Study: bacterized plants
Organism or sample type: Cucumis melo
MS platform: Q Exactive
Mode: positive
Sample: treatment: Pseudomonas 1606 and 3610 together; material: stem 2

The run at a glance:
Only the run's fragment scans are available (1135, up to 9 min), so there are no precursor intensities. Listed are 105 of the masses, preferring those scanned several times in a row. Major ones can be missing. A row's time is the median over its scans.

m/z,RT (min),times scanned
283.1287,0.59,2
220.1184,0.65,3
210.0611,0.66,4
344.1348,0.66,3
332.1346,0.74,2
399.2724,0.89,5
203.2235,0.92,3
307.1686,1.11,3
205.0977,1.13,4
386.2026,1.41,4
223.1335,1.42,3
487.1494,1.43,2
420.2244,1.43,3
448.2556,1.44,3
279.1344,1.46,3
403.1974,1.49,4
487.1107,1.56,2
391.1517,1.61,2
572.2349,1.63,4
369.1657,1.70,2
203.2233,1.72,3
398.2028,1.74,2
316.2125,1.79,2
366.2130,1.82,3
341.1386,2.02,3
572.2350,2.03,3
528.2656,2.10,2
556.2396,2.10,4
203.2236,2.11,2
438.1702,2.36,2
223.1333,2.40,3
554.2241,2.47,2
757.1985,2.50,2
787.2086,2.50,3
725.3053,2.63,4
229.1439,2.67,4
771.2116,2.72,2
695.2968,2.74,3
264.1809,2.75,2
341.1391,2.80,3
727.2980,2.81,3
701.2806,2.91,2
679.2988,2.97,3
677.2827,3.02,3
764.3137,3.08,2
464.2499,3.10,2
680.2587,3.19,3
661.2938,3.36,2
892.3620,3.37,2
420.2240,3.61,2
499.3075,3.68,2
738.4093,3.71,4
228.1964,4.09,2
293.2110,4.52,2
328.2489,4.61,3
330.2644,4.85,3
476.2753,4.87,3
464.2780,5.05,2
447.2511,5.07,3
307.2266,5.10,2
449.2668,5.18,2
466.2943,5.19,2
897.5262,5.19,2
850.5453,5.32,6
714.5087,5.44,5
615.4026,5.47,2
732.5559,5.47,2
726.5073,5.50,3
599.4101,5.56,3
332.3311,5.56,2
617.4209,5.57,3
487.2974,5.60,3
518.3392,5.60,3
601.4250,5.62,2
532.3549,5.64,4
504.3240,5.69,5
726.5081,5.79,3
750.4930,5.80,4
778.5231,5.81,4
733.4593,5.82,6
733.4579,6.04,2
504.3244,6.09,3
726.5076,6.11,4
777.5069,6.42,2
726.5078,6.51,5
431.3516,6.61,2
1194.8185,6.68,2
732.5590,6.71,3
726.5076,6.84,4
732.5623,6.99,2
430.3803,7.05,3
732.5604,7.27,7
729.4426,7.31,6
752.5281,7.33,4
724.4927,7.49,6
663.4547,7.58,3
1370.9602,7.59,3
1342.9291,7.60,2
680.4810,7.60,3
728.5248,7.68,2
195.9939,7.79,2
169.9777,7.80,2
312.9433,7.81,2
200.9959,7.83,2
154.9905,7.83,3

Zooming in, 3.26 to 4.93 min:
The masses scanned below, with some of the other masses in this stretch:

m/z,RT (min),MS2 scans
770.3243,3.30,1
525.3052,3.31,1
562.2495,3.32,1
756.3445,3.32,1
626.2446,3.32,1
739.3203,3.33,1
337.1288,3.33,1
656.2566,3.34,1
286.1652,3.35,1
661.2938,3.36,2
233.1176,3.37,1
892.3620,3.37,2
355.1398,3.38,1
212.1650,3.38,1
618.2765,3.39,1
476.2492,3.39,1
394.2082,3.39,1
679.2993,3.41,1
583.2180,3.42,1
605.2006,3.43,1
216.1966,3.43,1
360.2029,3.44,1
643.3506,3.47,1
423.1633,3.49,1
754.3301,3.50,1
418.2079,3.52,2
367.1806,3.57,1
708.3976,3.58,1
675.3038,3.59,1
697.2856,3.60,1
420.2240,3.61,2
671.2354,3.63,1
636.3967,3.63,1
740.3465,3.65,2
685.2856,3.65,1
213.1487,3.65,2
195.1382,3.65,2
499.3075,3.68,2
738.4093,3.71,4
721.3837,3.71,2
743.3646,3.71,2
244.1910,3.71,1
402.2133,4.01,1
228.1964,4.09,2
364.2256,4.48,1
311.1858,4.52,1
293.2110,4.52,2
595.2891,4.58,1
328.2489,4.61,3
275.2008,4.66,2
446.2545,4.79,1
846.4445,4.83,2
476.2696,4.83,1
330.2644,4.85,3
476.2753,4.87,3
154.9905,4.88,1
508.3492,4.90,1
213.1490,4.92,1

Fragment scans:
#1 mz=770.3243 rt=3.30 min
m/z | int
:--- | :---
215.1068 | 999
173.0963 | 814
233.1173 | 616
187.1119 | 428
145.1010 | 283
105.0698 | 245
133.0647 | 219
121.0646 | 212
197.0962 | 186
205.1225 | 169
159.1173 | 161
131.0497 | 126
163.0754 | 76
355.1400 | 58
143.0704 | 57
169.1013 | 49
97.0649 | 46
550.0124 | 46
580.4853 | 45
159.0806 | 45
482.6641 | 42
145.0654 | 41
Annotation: Small ions: 159.1173 C12H15+, 145.1010 C11H13+, 143.0704 C7H11O3+, 121.0646 C8H9O+, 105.0698 C8H9+.

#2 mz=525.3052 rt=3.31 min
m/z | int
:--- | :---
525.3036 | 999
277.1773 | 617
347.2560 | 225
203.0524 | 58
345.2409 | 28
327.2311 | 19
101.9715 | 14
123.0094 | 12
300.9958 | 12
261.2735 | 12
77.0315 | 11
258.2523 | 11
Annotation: Ion C26H46NaO9+, likely [M+Na]+ of C26H46O9; structure open. (p = 0.80). Likely class: Prenol lipids.
Chance of each structure for C26H46O9 [M+Na]+: C=CC(C)(CC(O)C=C(C)CCC=C(C)CCC(O)C(C)(C)O)OC1OC(CO)C(O)C(O)C1O (in silico) 0.12; none of these 0.88
Peak assignments: 525.3036: C26H46NaO9+ precursor; 347.2560: C20H36NaO3+; 345.2409: C20H34NaO3+; 277.1773: C15H26NaO3+; 203.0524: C6H12NaO6+

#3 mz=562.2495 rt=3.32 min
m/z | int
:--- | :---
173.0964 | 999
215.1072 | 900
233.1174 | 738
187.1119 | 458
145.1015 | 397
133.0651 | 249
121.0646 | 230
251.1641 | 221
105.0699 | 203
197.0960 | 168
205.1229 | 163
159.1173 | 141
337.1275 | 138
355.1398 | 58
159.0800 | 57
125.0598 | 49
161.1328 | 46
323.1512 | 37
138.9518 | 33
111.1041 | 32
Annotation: Ion C25H40NO13+, likely [M+NH4]+ of C25H36O13; structure open. (p = 0.86).
Peak assignments: 355.1398: C17H23O8+; 337.1275: C17H21O7+; 251.1641: C15H23O3+; 233.1174: C14H17O3+; 215.1072: C14H15O2+; 205.1229: C13H17O2+; 197.0960: C14H13O+; 187.1119: C13H15O+; 173.0964: C12H13O+; 161.1328: C12H17+; 159.1173: C12H15+; 159.0800: C11H11O+; 145.1015: C11H13+; 133.0651: C9H9O+; 125.0598: C7H9O2+; 121.0646: C8H9O+; 105.0699: C8H9+

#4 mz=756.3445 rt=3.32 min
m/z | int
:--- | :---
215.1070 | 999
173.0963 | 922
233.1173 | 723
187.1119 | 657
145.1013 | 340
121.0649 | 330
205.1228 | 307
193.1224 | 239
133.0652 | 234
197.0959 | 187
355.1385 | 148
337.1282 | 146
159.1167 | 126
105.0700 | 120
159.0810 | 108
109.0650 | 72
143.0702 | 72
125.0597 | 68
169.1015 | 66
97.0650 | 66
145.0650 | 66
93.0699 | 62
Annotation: Best ion formula, uncertain: C36H54NO16+. (p = 0.57).
Peak assignments: 355.1385: C17H23O8+; 337.1282: C17H21O7+; 233.1173: C14H17O3+; 215.1070: C14H15O2+; 205.1228: C13H17O2+; 197.0959: C14H13O+; 193.1224: C12H17O2+; 187.1119: C13H15O+; 173.0963: C12H13O+; 169.1015: C13H13+; 159.1167: C12H15+; 159.0810: C11H11O+; 145.1013: C11H13+; 145.0650: C10H9O+; 143.0702: C7H11O3+; 133.0652: C9H9O+; 125.0597: C7H9O2+; 121.0649: C8H9O+; 109.0650: C7H9O+; 105.0700: C8H9+; 97.0650: C6H9O+; 93.0699: C7H9+

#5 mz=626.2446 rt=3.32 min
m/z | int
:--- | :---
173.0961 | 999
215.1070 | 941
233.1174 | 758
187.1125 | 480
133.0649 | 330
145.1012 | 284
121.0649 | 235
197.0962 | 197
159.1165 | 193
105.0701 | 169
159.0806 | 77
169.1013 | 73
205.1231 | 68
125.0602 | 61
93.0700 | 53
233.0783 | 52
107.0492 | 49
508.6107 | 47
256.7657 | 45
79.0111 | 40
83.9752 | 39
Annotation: Best ion formula, uncertain: C29H40NO14+. (p = 0.69).
Peak assignments: 233.1174: C14H17O3+; 215.1070: C14H15O2+; 205.1231: C13H17O2+; 197.0962: C14H13O+; 187.1125: C13H15O+; 173.0961: C12H13O+; 169.1013: C13H13+; 159.1165: C12H15+; 159.0806: C11H11O+; 145.1012: C11H13+; 133.0649: C9H9O+; 125.0602: C7H9O2+; 121.0649: C8H9O+; 107.0492: C7H7O+; 105.0701: C8H9+; 93.0700: C7H9+

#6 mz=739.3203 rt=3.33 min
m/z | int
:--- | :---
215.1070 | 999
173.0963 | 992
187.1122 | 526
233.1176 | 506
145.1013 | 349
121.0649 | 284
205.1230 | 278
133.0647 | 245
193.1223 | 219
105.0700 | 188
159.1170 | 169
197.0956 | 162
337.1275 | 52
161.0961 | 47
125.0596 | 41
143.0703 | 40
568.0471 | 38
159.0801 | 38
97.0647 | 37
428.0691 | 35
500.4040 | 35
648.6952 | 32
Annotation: Best ion formula, uncertain: C36H51O16+. This ion alone may not settle the call. (p = 0.68).
Peak assignments: 337.1275: C17H21O7+; 233.1176: C14H17O3+; 215.1070: C14H15O2+; 205.1230: C13H17O2+; 197.0956: C14H13O+; 193.1223: C12H17O2+; 187.1122: C13H15O+; 173.0963: C12H13O+; 161.0961: C11H13O+; 159.1170: C12H15+; 145.1013: C11H13+; 133.0647: C9H9O+; 125.0596: C7H9O2+; 121.0649: C8H9O+; 105.0700: C8H9+

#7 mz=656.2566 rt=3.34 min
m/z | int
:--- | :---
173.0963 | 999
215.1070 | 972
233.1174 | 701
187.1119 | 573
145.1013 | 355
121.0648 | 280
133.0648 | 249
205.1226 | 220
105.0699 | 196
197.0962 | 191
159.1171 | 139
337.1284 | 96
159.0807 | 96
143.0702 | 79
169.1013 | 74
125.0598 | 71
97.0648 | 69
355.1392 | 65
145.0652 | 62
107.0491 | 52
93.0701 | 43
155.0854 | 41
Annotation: Tentative formulas, best first: C30H42NO15+ 0.77. The first would be C30H38O15 as [M+NH4]+. If C30H42NO15+: fragments: 355.1392 C17H23O8+, 337.1284 C17H21O7+, 233.1174 C14H17O3+, 215.1070 C14H15O2+, 205.1226 C13H17O2+, 197.0962 C14H13O+, 187.1119 C13H15O+, 173.0963 C12H13O+, 169.1013 C13H13+, 159.1171 C12H15+, 159.0807 C11H11O+, 155.0854 C12H11+, 145.1013 C11H13+, 145.0652 C10H9O+, 143.0702 C7H11O3+, 133.0648 C9H9O+, 125.0598 C7H9O2+, 121.0648 C8H9O+, 107.0491 C7H7O+, 105.0699 C8H9+, 97.0648 C6H9O+, 93.0701 C7H9+.

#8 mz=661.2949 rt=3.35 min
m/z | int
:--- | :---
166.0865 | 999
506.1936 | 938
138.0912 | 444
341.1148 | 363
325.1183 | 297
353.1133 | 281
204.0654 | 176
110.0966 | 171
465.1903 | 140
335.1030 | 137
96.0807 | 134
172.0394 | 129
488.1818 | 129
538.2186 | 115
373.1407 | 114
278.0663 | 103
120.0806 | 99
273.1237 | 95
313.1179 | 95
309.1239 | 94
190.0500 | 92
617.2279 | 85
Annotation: Small ions: 138.0912 C8H12NO+, 120.0806 C8H10N+, 110.0966 C7H12N+, 96.0807 C6H10N+.

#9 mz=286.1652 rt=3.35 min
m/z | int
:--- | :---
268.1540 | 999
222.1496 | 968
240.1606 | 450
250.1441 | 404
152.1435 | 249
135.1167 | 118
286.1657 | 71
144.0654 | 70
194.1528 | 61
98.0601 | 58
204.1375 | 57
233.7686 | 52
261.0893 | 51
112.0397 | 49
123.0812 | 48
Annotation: Ion C14H24NO5+, likely [M+H]+ of C14H23NO5; structure open. (p = 0.82).
Peak assignments: 286.1657: C14H24NO5+ precursor; 268.1540: C14H22NO4+ (loss of H2O); 250.1441: C14H20NO3+ (loss of 2 H2O); 240.1606: C13H22NO3+ (loss of CH2O2); 222.1496: C13H20NO2+ (loss of CH2O2 + H2O); 204.1375: C13H18NO+; 152.1435: C10H18N+; 144.0654: C6H10NO3+; 135.1167: C10H15+; 123.0812: C8H11O+; 112.0397: C5H6NO2+; 98.0601: C5H8NO+

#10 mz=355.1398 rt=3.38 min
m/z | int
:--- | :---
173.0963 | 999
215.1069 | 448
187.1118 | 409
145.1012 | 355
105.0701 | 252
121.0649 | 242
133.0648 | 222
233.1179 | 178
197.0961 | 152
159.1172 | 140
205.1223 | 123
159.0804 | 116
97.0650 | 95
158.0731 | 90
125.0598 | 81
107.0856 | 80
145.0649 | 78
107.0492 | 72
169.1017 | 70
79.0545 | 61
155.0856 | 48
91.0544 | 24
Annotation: Ion C17H23O8+, likely [M+H]+ of C17H22O8; structure open. (p = 0.86).
Peak assignments: 233.1179: C14H17O3+; 215.1069: C14H15O2+; 205.1223: C13H17O2+; 197.0961: C14H13O+; 187.1118: C13H15O+; 173.0963: C12H13O+; 169.1017: C13H13+; 159.1172: C12H15+; 159.0804: C11H11O+; 155.0856: C12H11+; 145.1012: C11H13+; 145.0649: C10H9O+; 133.0648: C9H9O+; 125.0598: C7H9O2+; 121.0649: C8H9O+; 107.0856: C8H11+; 107.0492: C7H7O+; 105.0701: C8H9+; 97.0650: C6H9O+; 79.0545: C6H7+

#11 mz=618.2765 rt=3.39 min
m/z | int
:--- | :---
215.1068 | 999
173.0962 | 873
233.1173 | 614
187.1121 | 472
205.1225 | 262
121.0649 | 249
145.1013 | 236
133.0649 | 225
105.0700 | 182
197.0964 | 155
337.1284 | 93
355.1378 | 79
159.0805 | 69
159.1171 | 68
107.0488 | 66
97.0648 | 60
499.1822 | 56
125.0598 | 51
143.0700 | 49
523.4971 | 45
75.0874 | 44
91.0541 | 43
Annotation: Tentative formulas, best first: C28H44NO14+ 0.82. The first would be C28H40O14 as [M+NH4]+. If C28H44NO14+: assigned product ions: 499.1822 C23H31O12+, 355.1378 C17H23O8+, 337.1284 C17H21O7+, 233.1173 C14H17O3+, 215.1068 C14H15O2+, 205.1225 C13H17O2+, 197.0964 C14H13O+, 187.1121 C13H15O+, 173.0962 C12H13O+, 159.1171 C12H15+, 159.0805 C11H11O+, 145.1013 C11H13+, 143.0700 C7H11O3+, 133.0649 C9H9O+, 125.0598 C7H9O2+, 121.0649 C8H9O+, 107.0488 C7H7O+, 105.0700 C8H9+, 97.0648 C6H9O+, 91.0541 C7H7+.

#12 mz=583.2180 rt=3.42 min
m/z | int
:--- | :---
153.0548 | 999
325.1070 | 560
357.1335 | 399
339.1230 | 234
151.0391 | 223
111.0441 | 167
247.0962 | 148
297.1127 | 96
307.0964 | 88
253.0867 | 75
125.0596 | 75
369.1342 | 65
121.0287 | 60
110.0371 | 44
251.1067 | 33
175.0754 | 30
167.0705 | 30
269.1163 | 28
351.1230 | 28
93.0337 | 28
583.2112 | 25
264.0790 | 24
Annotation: Best ion formula, uncertain: C31H35O11+. (p = 0.81).
Peak assignments: 583.2112: C31H35O11+ precursor; 369.1342: C21H21O6+; 357.1335: C20H21O6+; 339.1230: C20H19O5+; 325.1070: C19H17O5+; 307.0964: C19H15O4+; 297.1127: C18H17O4+; 253.0867: C16H13O3+; 247.0962: C14H15O4+; 153.0548: C8H9O3+; 151.0391: C8H7O3+; 125.0596: C7H9O2+; 121.0287: C7H5O2+; 111.0441: C6H7O2+

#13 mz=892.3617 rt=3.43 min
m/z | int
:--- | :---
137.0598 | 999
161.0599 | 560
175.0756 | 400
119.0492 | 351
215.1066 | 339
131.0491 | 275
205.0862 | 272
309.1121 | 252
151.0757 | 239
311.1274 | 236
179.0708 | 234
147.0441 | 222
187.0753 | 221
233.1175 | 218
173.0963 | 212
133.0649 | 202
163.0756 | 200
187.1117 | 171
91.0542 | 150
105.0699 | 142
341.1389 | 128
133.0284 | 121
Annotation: Best ion formula, uncertain: C43H58NO19+. A better scan would help confirm this. (p = 0.79).
Peak assignments: 341.1389: C20H21O5+; 311.1274: C19H19O4+; 309.1121: C19H17O4+; 233.1175: C14H17O3+; 215.1066: C14H15O2+; 205.0862: C12H13O3+; 187.1117: C13H15O+; 187.0753: C12H11O2+; 179.0708: C10H11O3+; 175.0756: C11H11O2+; 173.0963: C12H13O+; 163.0756: C10H11O2+; 161.0599: C10H9O2+; 151.0757: C9H11O2+; 147.0441: C9H7O2+; 137.0598: C8H9O2+; 133.0649: C9H9O+; 133.0284: C8H5O2+; 131.0491: C9H7O+; 119.0492: C8H7O+; 105.0699: C8H9+; 91.0542: C7H7+

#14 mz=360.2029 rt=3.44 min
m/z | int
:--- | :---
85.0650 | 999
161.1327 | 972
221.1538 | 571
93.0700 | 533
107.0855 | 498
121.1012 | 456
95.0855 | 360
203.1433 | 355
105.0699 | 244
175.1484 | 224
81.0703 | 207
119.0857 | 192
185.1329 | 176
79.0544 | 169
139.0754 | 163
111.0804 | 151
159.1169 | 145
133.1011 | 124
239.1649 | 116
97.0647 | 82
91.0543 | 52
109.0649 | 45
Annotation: Ion C17H30NO7+, likely [M+NH4]+ of C17H26O7; structure open. This ion alone may not settle the call. (p = 0.78).
Peak assignments: 239.1649: C14H23O3+; 221.1538: C14H21O2+; 203.1433: C14H19O+; 185.1329: C14H17+; 175.1484: C13H19+; 161.1327: C12H17+; 159.1169: C12H15+; 139.0754: C8H11O2+; 133.1011: C10H13+; 121.1012: C9H13+; 119.0857: C9H11+; 111.0804: C7H11O+; 109.0649: C7H9O+; 107.0855: C8H11+; 105.0699: C8H9+; 97.0647: C6H9O+; 95.0855: C7H11+; 93.0700: C7H9+; 91.0543: C7H7+; 85.0650: C5H9O+; 81.0703: C6H9+; 79.0544: C6H7+

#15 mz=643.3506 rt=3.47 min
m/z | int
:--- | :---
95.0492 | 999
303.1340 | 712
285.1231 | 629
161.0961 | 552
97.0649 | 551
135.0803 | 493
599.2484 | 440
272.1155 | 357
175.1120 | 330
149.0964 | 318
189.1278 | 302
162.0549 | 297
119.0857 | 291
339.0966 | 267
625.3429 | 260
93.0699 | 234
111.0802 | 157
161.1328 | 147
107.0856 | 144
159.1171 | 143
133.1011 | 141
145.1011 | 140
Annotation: Ion C36H51O10+, likely [M+H]+ of C36H50O10; structure open. (p = 0.73). Likely class: Steroids and steroid derivatives.
Peak assignments: 189.1278: C13H17O+; 175.1120: C12H15O+; 161.1328: C12H17+; 161.0961: C11H13O+; 159.1171: C12H15+; 149.0964: C10H13O+; 145.1011: C11H13+; 135.0803: C9H11O+; 133.1011: C10H13+; 119.0857: C9H11+; 111.0802: C7H11O+; 107.0856: C8H11+; 97.0649: C6H9O+; 95.0492: C6H7O+; 93.0699: C7H9+

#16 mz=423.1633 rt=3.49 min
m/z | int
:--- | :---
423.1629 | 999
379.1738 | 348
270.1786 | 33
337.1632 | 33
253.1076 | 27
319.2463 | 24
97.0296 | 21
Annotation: Ion C19H28NaO9+, likely [M+Na]+ of C19H28O9; structure open. A better scan would help confirm this. (p = 0.87).
Peak assignments: 423.1629: C19H28NaO9+ precursor; 379.1738: C18H28NaO7+ (loss of CO2); 337.1632: C16H26NaO6+ (loss of C3H2O3); 253.1076: C13H17O5+

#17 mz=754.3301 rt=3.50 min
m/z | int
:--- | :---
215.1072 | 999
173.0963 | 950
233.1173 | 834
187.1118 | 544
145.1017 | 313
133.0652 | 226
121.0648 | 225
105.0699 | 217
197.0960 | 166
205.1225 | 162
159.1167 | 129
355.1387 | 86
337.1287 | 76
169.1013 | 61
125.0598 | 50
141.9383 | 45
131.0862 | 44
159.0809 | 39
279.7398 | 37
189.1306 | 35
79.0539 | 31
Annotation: Best ion formula, uncertain: C36H52NO16+. (p = 0.54).
Peak assignments: 355.1387: C17H23O8+; 337.1287: C17H21O7+; 233.1173: C14H17O3+; 215.1072: C14H15O2+; 205.1225: C13H17O2+; 197.0960: C14H13O+; 187.1118: C13H15O+; 173.0963: C12H13O+; 169.1013: C13H13+; 159.1167: C12H15+; 145.1017: C11H13+; 133.0652: C9H9O+; 131.0862: C10H11+; 125.0598: C7H9O2+; 121.0648: C8H9O+; 105.0699: C8H9+

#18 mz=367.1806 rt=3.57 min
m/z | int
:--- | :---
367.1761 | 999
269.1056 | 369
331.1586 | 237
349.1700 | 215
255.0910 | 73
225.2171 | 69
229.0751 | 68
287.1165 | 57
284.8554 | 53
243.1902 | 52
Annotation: Mass differences fit H2O to 349.1700, 2 H2O to 331.1586.

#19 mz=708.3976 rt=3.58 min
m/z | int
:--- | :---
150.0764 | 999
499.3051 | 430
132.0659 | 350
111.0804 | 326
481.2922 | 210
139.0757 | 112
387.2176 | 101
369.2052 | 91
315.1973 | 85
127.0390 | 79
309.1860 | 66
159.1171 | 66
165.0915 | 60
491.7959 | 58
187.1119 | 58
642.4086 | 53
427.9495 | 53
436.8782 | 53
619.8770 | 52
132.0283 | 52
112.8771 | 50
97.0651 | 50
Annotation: Small ions: 165.0915 C10H13O2+, 159.1171 C12H15+, 150.0764 C5H12NO4+, 139.0757 C8H11O2+, 132.0659 C5H10NO3+, 127.0390 C6H7O3+, 111.0804 C7H11O+.

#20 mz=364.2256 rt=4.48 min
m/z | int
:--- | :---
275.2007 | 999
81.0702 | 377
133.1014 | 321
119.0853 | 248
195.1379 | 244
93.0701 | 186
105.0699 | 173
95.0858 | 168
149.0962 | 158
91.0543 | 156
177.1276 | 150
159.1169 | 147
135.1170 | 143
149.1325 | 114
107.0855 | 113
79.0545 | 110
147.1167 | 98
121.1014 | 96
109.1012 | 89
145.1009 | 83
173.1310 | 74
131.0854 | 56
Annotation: Best ion formula, uncertain: C18H35ClNO4+. (p = 0.74).
Peak assignments: 195.1379: C12H19O2+; 177.1276: C12H17O+; 159.1169: C12H15+; 149.1325: C11H17+; 149.0962: C10H13O+; 147.1167: C11H15+; 145.1009: C11H13+; 135.1170: C10H15+; 133.1014: C10H13+; 131.0854: C10H11+; 121.1014: C9H13+; 119.0853: C9H11+; 109.1012: C8H13+; 107.0855: C8H11+; 105.0699: C8H9+; 95.0858: C7H11+; 93.0701: C7H9+; 91.0543: C7H7+; 81.0702: C6H9+; 79.0545: C6H7+

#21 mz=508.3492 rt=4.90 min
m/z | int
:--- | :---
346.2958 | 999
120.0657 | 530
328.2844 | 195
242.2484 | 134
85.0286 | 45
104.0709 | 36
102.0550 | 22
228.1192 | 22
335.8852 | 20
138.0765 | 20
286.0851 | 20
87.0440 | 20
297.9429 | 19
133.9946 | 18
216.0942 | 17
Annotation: Tentative formulas, best first: C25H50NO9+ 0.83. The first would be C25H46O9 as [M+NH4]+. If C25H50NO9+: assigned ions: 346.2958 C19H40NO4+, 328.2844 C19H38NO3+, 242.2484 C15H32NO+, 85.0286 C4H5O2+. Mass differences fit C6H10O5 to 346.2958, C6H12O6 to 328.2844.

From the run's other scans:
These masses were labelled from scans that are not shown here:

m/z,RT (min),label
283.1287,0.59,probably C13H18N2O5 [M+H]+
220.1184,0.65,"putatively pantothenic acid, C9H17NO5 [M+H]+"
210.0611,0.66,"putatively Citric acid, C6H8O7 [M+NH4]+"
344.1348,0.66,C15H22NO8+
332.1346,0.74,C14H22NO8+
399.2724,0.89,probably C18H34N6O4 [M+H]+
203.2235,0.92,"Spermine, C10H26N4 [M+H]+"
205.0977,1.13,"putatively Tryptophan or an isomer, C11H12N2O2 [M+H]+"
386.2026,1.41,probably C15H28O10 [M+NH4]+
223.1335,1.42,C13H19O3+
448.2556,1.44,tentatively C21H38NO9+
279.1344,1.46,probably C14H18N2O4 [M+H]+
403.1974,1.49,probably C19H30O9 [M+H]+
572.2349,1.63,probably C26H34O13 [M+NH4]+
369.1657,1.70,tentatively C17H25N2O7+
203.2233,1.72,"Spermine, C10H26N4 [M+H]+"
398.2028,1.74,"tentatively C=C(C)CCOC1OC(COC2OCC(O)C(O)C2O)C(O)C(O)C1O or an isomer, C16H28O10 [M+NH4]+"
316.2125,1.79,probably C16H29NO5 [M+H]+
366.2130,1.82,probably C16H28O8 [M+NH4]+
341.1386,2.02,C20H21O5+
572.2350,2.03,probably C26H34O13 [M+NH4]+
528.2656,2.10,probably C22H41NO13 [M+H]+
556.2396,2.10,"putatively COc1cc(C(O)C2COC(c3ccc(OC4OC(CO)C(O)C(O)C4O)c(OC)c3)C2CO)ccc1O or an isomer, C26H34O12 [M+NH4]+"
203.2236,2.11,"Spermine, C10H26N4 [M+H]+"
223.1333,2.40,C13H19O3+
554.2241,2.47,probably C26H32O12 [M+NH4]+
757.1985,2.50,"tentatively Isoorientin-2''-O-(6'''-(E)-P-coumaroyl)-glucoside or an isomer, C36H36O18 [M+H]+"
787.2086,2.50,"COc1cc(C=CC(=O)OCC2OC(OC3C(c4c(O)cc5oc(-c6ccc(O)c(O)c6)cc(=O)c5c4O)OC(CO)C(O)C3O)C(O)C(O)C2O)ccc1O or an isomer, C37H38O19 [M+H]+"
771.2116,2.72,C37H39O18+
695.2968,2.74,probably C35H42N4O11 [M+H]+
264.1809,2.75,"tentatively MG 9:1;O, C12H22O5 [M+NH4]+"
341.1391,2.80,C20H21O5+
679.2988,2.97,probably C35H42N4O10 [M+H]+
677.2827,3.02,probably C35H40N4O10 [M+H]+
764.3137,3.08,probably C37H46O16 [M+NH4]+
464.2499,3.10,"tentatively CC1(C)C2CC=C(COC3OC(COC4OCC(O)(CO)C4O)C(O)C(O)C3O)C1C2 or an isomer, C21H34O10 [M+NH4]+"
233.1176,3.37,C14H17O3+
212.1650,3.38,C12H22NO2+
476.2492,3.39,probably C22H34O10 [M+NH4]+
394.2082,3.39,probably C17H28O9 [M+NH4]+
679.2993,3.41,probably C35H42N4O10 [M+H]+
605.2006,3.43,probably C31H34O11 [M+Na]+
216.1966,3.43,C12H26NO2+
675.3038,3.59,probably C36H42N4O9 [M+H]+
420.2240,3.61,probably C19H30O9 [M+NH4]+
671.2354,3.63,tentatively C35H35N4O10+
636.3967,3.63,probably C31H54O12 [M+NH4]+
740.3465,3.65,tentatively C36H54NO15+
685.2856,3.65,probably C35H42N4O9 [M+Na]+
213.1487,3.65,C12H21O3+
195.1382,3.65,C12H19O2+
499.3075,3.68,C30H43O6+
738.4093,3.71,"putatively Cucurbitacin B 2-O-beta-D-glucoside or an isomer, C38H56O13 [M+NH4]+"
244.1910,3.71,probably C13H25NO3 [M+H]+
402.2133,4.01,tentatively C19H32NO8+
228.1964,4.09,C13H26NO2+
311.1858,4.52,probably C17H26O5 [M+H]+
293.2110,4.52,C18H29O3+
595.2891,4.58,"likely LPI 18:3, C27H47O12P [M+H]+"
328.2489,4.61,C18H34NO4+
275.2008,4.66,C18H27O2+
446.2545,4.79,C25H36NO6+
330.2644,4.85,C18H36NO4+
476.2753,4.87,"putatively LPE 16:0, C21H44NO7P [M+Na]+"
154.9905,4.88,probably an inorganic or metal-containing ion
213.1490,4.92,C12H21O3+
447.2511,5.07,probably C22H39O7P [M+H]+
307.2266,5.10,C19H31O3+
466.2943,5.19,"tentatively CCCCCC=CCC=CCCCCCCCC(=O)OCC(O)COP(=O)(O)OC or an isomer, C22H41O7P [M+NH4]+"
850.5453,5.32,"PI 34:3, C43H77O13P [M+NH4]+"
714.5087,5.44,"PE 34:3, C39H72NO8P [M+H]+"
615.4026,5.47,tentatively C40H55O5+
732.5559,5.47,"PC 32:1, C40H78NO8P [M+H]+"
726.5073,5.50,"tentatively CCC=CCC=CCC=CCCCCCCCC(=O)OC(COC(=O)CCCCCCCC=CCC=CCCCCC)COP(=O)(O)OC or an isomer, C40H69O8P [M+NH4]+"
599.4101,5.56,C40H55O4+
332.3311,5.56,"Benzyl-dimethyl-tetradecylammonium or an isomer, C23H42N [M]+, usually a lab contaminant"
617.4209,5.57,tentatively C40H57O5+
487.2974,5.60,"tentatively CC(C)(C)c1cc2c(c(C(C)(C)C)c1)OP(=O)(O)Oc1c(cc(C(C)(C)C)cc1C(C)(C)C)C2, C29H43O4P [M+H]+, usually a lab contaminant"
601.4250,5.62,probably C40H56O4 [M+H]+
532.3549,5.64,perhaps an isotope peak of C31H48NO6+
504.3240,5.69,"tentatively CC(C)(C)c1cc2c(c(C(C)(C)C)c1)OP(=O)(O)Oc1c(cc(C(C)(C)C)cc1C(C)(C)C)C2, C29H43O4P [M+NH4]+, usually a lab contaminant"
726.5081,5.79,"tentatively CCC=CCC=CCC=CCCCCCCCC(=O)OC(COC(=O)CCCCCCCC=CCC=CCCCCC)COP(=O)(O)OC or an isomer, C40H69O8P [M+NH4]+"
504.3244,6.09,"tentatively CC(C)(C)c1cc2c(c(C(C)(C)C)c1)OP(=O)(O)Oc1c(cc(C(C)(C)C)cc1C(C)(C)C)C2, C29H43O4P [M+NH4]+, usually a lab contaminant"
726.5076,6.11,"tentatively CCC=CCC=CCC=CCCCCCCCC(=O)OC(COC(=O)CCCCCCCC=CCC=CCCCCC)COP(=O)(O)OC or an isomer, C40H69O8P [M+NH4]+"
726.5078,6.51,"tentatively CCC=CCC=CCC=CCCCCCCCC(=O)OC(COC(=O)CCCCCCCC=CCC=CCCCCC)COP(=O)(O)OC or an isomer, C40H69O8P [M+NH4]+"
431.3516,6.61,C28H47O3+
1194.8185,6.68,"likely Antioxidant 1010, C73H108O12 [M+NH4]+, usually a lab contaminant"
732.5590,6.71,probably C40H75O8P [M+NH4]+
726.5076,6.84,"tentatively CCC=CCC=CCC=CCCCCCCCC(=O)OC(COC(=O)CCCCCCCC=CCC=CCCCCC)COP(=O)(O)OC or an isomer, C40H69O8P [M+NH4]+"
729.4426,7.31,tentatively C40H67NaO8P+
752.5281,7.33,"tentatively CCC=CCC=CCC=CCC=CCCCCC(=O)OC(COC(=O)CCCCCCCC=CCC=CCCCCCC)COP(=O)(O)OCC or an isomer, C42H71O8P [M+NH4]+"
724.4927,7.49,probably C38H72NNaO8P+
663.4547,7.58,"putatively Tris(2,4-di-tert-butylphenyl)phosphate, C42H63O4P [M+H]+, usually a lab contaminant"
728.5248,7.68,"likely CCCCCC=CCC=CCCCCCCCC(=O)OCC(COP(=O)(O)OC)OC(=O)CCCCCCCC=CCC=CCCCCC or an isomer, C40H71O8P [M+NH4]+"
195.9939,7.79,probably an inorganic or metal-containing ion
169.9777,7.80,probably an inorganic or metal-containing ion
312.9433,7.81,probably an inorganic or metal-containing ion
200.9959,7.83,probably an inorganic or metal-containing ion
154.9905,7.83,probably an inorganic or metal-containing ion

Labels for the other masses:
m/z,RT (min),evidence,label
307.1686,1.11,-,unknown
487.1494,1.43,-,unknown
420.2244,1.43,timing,probably [M+NH4]+ of the molecule that gives 403.1974 (C19H30O9)
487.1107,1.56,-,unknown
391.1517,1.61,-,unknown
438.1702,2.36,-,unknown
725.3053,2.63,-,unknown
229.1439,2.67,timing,probably [M+H-H2O]+ of the molecule that gives 264.1809 (tentatively MG 9:1;O)
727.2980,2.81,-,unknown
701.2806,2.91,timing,probably [M+Na]+ of the molecule that gives 679.2988 (C35H42N4O10)
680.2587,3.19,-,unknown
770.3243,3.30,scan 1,unknown
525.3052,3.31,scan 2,probably C26H46O9 [M+Na]+
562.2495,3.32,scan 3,probably C25H36O13 [M+NH4]+
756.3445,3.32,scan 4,tentatively C36H54NO16+
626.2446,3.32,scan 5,tentatively C29H40NO14+
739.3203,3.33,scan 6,tentatively C36H51O16+
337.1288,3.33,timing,probably [M+H-H2O]+ of the molecule that gives 355.1398 (C17H22O8)
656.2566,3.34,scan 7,unknown
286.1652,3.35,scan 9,probably C14H23NO5 [M+H]+
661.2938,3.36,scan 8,unknown
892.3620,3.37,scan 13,tentatively C43H58NO19+
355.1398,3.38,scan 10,probably C17H22O8 [M+H]+
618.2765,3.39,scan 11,unknown
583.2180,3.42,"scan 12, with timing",probably [M+H]+ of the molecule that gives 605.2006 (C31H34O11)
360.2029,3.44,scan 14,probably C17H26O7 [M+NH4]+
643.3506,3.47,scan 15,probably C36H50O10 [M+H]+
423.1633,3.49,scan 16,probably C19H28O9 [M+Na]+
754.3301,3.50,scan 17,tentatively C36H52NO16+
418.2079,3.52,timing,probably [M+NH4]+ of the molecule that gives 423.1633 (C19H28O9)
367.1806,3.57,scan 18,unknown
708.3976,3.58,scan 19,unknown
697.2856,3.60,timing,probably [M+Na]+ of the molecule that gives 675.3038 (C36H42N4O9)
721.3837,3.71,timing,probably [M+H]+ of the molecule that gives 738.4093 (putatively Cucurbitacin B 2-O-beta-D-glucoside or an isomer)
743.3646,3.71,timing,probably [M+Na]+ of the molecule that gives 738.4093 (putatively Cucurbitacin B 2-O-beta-D-glucoside or an isomer)
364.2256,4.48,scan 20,tentatively C18H35ClNO4+
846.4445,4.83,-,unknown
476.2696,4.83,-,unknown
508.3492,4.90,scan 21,unknown
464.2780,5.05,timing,probably [M+NH4]+ of the molecule that gives 447.2511 (C22H39O7P)
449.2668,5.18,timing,probably [M+H]+ of the molecule that gives 466.2943 (tentatively CCCCCC=CCC=CCCCCCCCC(=O)OCC(O)COP(=O)(O)OC or an isomer)
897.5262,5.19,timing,probably [2M+H]+ of the molecule that gives 466.2943 (tentatively CCCCCC=CCC=CCCCCCCCC(=O)OCC(O)COP(=O)(O)OC or an isomer)
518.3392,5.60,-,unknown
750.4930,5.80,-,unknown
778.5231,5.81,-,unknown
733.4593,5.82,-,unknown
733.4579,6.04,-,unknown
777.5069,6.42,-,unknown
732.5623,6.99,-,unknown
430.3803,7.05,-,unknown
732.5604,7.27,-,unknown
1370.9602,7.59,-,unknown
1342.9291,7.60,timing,"probably [2M+NH4]+ of the molecule that gives 663.4547 (putatively Tris(2,4-di-tert-butylphenyl)phosphate), usually a lab contaminant"
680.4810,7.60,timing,"probably [M+NH4]+ of the molecule that gives 663.4547 (putatively Tris(2,4-di-tert-butylphenyl)phosphate), usually a lab contaminant"

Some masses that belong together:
- At 1.49 min, 2 masses probably come from one molecule, C19H30O9: 403.1974 [M+H]+ and 420.2244 [M+NH4]+.
- At 2.75 min, 2 masses probably come from one molecule, tentatively MG 9:1;O (C12H22O5): 264.1809 [M+NH4]+ and 229.1439 [M+H-H2O]+.
- At 2.97 min, 2 masses probably come from one molecule, C35H42N4O10: 679.2988 [M+H]+ and 701.2806 [M+Na]+.
- At 3.38 min, 2 masses probably come from one molecule, C17H22O8: 355.1398 [M+H]+ and 337.1288 [M+H-H2O]+.
- At 3.43 min, 2 masses probably come from one molecule, C31H34O11: 605.2006 [M+Na]+ and 583.2180 [M+H]+.
- At 3.49 min, 2 masses probably come from one molecule, C19H28O9: 423.1633 [M+Na]+ and 418.2079 [M+NH4]+.
- At 3.59 min, 2 masses probably come from one molecule, C36H42N4O9: 675.3038 [M+H]+ and 697.2856 [M+Na]+.
- At 3.71 min, 3 masses probably come from one molecule, putatively Cucurbitacin B 2-O-beta-D-glucoside or an isomer (C38H56O13): 738.4093 [M+NH4]+, 721.3837 [M+H]+ and 743.3646 [M+Na]+.
- At 5.07 min, 2 masses probably come from one molecule, C22H39O7P: 447.2511 [M+H]+ and 464.2780 [M+NH4]+.
- At 5.19 min, 3 masses probably come from one molecule, tentatively CCCCCC=CCC=CCCCCCCCC(=O)OCC(O)COP(=O)(O)OC or an isomer (C22H41O7P): 466.2943 [M+NH4]+, 449.2668 [M+H]+ and 897.5262 [2M+H]+.
- At 7.58 min, 3 masses probably come from one molecule, putatively Tris(2,4-di-tert-butylphenyl)phosphate (C42H63O4P), usually a lab contaminant: 663.4547 [M+H]+, 680.4810 [M+NH4]+ and 1342.9291 [2M+NH4]+.